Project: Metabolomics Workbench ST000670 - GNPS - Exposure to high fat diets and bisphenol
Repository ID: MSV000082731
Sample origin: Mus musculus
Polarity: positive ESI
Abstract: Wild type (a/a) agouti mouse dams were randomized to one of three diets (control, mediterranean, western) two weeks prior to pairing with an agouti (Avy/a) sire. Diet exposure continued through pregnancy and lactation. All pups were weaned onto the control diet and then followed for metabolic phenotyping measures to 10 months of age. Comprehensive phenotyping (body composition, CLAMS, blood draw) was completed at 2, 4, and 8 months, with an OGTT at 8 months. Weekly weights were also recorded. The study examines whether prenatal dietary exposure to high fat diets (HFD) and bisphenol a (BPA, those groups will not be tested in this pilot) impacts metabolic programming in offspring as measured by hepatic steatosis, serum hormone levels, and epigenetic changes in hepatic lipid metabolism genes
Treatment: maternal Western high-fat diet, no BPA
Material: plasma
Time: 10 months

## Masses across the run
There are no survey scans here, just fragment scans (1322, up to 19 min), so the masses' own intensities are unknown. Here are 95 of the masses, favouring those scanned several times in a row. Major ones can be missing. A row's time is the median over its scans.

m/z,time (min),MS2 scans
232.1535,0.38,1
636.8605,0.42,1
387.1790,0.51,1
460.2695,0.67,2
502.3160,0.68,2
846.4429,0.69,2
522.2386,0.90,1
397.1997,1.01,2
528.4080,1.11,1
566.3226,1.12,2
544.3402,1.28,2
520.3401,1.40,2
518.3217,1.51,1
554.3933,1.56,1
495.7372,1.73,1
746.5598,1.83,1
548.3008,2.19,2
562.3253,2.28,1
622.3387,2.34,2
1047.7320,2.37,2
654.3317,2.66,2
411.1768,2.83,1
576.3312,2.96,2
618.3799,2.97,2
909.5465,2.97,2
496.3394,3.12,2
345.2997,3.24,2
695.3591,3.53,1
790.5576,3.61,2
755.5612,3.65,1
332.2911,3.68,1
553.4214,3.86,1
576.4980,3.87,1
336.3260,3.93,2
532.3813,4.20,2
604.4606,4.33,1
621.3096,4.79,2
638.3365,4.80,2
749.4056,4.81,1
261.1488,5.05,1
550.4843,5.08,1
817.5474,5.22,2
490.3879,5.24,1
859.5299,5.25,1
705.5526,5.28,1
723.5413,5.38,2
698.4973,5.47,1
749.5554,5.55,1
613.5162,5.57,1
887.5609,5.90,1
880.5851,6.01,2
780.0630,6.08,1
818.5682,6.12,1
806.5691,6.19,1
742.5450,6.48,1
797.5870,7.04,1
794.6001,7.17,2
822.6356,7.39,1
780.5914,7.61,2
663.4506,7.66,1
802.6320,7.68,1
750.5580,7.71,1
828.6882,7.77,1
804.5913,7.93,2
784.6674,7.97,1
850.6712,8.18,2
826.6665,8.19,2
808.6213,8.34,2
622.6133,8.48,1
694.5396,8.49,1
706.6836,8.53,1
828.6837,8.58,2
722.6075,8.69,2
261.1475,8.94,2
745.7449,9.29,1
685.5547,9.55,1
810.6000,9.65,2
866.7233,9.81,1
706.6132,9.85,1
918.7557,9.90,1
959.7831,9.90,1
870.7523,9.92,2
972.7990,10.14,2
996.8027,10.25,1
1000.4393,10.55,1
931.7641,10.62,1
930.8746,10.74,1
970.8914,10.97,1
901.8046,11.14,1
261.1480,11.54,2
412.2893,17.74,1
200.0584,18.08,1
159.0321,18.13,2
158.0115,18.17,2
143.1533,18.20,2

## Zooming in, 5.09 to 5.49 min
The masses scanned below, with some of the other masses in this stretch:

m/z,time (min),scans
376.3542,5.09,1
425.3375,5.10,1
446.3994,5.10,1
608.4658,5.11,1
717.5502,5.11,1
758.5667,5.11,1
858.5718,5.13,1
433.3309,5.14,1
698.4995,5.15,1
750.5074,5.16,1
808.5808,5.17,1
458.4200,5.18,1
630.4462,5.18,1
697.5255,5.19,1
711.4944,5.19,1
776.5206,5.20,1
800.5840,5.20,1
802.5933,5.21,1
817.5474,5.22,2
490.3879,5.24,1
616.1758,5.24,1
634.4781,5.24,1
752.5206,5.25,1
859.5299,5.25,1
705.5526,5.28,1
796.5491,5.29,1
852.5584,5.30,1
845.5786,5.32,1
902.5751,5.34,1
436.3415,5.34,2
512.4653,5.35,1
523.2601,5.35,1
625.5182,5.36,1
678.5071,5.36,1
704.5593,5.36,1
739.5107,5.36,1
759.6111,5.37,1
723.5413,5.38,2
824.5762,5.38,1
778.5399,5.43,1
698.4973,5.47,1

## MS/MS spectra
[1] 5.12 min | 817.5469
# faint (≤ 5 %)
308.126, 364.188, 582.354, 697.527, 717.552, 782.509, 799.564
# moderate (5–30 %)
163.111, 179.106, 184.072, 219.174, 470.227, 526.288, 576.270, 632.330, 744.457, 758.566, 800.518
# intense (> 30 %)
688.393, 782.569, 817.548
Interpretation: Ion formula probably C48H73N4O7+. A better scan would help confirm this.
Assigned peaks: 817.548 precursor; 800.518 C48H70N3O7+; 744.457 C44H62N3O7+; 717.552 C46H73N2O4+; 688.393 C40H54N3O7+; 632.330 C36H46N3O7+; 576.270 C32H38N3O7+; 526.288 C29H40N3O6+; 470.227 C25H32N3O6+; 219.174 C15H23O+; 179.106 C11H15O2+

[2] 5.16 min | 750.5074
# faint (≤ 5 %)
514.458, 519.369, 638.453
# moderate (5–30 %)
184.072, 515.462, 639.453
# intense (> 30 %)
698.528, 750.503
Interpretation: Lipid: PC 34:6 (C42H72NO8P, [M+H]+).
Assigned peaks: 750.503 precursor; 639.453 C40H64O4P+; 638.453 C36H65NO6P+; 184.072 C5H15NO4P+

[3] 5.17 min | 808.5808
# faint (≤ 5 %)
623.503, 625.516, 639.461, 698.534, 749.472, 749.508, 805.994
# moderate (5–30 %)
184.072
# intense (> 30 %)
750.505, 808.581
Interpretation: Likely the lipid PC 36:2 (C44H84NO8P, [M+Na]+). Another ion of the same compound would help confirm this.
Assigned peaks: 808.581 precursor; 750.505 C40H74NNaO8P+; 749.508 C41H75NaO8P+

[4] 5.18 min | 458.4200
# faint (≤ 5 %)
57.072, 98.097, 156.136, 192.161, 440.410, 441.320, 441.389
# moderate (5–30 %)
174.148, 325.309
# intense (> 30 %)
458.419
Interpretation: Composition C27H56NO4+; not identified further. Class: Fatty Acyls.
Assigned peaks: 458.419 precursor; 440.410 C27H54NO3+; 325.309 C21H41O2+; 174.148 C9H20NO2+; 98.097 C6H12N+

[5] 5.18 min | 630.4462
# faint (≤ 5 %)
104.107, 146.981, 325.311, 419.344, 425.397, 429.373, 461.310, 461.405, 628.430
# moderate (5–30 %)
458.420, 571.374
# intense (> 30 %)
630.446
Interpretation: Ion C32H66NNaO7P+, likely [M+Na]+ of C32H66NO7P; structure open. Class: Glycerophospholipids.
Assigned peaks: 630.446 precursor; 571.374 C29H57NaO7P+; 458.420 C27H56NO4+; 425.397 C27H53O3+; 325.311 C21H41O2+; 146.981 C2H5NaO4P+; 104.107 C5H14NO+

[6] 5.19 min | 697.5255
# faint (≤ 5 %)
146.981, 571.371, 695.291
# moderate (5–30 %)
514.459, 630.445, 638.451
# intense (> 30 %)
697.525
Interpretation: [M+Na]+ of SM 32:1;O2, C37H75N2O6P.
Assigned peaks: 697.525 precursor; 638.451 C34H66NNaO6P+

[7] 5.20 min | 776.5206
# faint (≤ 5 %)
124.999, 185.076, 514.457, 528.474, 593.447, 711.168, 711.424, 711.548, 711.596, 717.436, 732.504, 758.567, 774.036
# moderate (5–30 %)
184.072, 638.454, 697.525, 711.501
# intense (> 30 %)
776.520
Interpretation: phosphatidylcholine; PC 36:7; C44H74NO8P; [M+H]+.
Assigned peaks: 776.520 precursor; 184.072 C5H15NO4P+

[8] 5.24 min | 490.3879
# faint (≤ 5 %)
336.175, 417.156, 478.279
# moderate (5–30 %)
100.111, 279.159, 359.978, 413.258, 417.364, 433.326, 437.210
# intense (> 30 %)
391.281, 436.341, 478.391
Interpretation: Ion formula probably C30H52NO4+. A better scan would help confirm this.
Assigned peaks: 436.341 C26H46NO4+; 391.281 C24H39O4+; 279.159 C16H23O4+; 100.111 C6H14N+

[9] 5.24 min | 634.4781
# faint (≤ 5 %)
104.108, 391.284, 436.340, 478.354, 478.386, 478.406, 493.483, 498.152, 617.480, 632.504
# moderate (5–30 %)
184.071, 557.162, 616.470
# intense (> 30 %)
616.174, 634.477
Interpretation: Ion formula probably C34H69NO7P+.

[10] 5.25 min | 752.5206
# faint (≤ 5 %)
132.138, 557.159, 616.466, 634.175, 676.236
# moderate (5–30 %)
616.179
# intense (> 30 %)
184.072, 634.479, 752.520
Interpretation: Ion C42H75NO8P+, likely [M+H]+ of C42H74NO8P; structure open.
Assigned peaks: 752.520 precursor; 184.072 C5H15NO4P+; 132.138 C7H18NO+

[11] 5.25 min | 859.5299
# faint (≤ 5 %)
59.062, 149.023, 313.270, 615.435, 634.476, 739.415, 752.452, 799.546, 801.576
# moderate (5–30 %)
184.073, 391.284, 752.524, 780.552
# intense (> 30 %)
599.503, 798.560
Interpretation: Ion formula probably C45H80O13P+. A better scan would help confirm this.

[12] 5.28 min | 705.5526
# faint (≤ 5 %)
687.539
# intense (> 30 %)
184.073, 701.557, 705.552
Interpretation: Ion C38H78N2O7P+, likely [M+H]+ of C38H77N2O7P; structure open.
Assigned peaks: 705.552 precursor; 184.073 C5H15NO4P+

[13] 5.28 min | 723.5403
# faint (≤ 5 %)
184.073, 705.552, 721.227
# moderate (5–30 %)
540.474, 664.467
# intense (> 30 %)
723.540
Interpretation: Tentatively the lipid SM 34:2;O2 (C39H77N2O6P, [M+Na]+).
Assigned peaks: 723.540 precursor; 664.467 C36H68NNaO6P+

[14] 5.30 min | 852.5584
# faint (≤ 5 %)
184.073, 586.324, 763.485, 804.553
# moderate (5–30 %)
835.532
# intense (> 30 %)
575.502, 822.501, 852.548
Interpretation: Lipid: PI 34:2 (C43H79O13P, [M+NH4]+).
Assigned peaks: 852.548 precursor; 835.532 C43H80O13P+; 575.502 C37H67O4+

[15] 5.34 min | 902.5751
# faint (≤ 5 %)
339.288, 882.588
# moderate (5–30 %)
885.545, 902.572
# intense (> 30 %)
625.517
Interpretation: Ion C47H85NO13P+, likely [M+NH4]+ of C47H81O13P; structure open. Class: Glycerophospholipids.
Assigned peaks: 902.572 precursor; 885.545 C47H82O13P+; 339.288 C21H39O3+

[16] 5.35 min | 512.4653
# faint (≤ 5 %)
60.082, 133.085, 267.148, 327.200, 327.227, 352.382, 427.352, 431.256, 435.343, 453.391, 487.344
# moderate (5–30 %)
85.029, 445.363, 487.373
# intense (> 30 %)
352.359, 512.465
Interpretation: Low-mass fragments fit 85.029 C4H5O2+. Ranked ion formulas (unconfirmed): C31H62NO4+, score 0.42.

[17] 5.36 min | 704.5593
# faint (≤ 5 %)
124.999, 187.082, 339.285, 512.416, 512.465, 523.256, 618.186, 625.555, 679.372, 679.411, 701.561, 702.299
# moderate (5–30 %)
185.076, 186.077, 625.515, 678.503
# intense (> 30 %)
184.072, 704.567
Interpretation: ether phosphatidylcholine; PC O-31:1; C39H78NO7P; [M+H]+.
Assigned peaks: 625.515 C34H74O7P+; 184.072 C5H15NO4P+

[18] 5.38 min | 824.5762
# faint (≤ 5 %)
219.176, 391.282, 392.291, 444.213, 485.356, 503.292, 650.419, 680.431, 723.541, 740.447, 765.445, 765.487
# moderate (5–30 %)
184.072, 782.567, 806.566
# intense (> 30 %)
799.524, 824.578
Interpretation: Ion formula probably C46H83NO9P+. A better scan would help confirm this.

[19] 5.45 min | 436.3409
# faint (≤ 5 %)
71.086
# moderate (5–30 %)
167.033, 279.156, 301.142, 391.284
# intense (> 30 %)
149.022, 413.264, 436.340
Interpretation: Composition C26H46NO4+; not identified further. A better scan would help confirm this.

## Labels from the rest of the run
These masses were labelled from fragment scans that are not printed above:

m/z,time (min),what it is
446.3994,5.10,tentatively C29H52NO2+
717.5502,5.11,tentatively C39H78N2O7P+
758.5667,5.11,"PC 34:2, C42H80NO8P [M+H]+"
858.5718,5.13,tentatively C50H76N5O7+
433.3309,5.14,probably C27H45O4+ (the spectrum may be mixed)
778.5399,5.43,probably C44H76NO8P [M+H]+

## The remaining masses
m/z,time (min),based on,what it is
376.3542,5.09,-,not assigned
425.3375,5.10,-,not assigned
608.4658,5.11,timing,probably [M+H]+ of the molecule that gives 630.4462 (C32H66NO7P)
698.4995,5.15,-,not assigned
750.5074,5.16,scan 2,"PC 34:6, C42H72NO8P [M+H]+"
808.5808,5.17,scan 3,"likely PC 36:2, C44H84NO8P [M+Na]+"
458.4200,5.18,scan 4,C27H56NO4+
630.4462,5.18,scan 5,probably C32H66NO7P [M+Na]+
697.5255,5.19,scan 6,"SM 32:1;O2, C37H75N2O6P [M+Na]+"
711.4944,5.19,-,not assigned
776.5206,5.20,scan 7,"PC 36:7, C44H74NO8P [M+H]+"
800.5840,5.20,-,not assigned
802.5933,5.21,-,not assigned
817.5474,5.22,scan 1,tentatively C48H73N4O7+
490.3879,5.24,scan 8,tentatively C30H52NO4+
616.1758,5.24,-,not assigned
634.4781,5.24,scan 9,tentatively C34H69NO7P+
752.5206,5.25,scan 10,probably C42H74NO8P [M+H]+
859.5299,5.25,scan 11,tentatively C45H80O13P+
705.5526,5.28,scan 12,probably C38H77N2O7P [M+H]+
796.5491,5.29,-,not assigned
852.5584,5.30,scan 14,"PI 34:2, C43H79O13P [M+NH4]+"
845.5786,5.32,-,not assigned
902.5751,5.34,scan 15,probably C47H81O13P [M+NH4]+
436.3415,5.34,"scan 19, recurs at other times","probably C26H46NO4+ (perhaps background, or a peak's tail)"
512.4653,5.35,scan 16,not assigned
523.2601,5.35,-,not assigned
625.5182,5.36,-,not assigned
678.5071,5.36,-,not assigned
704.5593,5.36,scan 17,"PC O-31:1, C39H78NO7P [M+H]+"
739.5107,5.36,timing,probably [M+K]+ of the molecule that gives 723.5413 (tentatively SM 34:2;O2)
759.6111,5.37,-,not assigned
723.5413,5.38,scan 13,"tentatively SM 34:2;O2, C39H77N2O6P [M+Na]+"
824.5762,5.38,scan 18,tentatively C46H83NO9P+
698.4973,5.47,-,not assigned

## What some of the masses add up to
- At 5.18 min, 2 masses probably come from one molecule, C32H66NO7P: 630.4462 [M+Na]+ and 608.4658 [M+H]+.
- At 5.38 min, 2 masses probably come from one molecule, tentatively SM 34:2;O2 (C39H77N2O6P): 723.5413 [M+Na]+ and 739.5107 [M+K]+.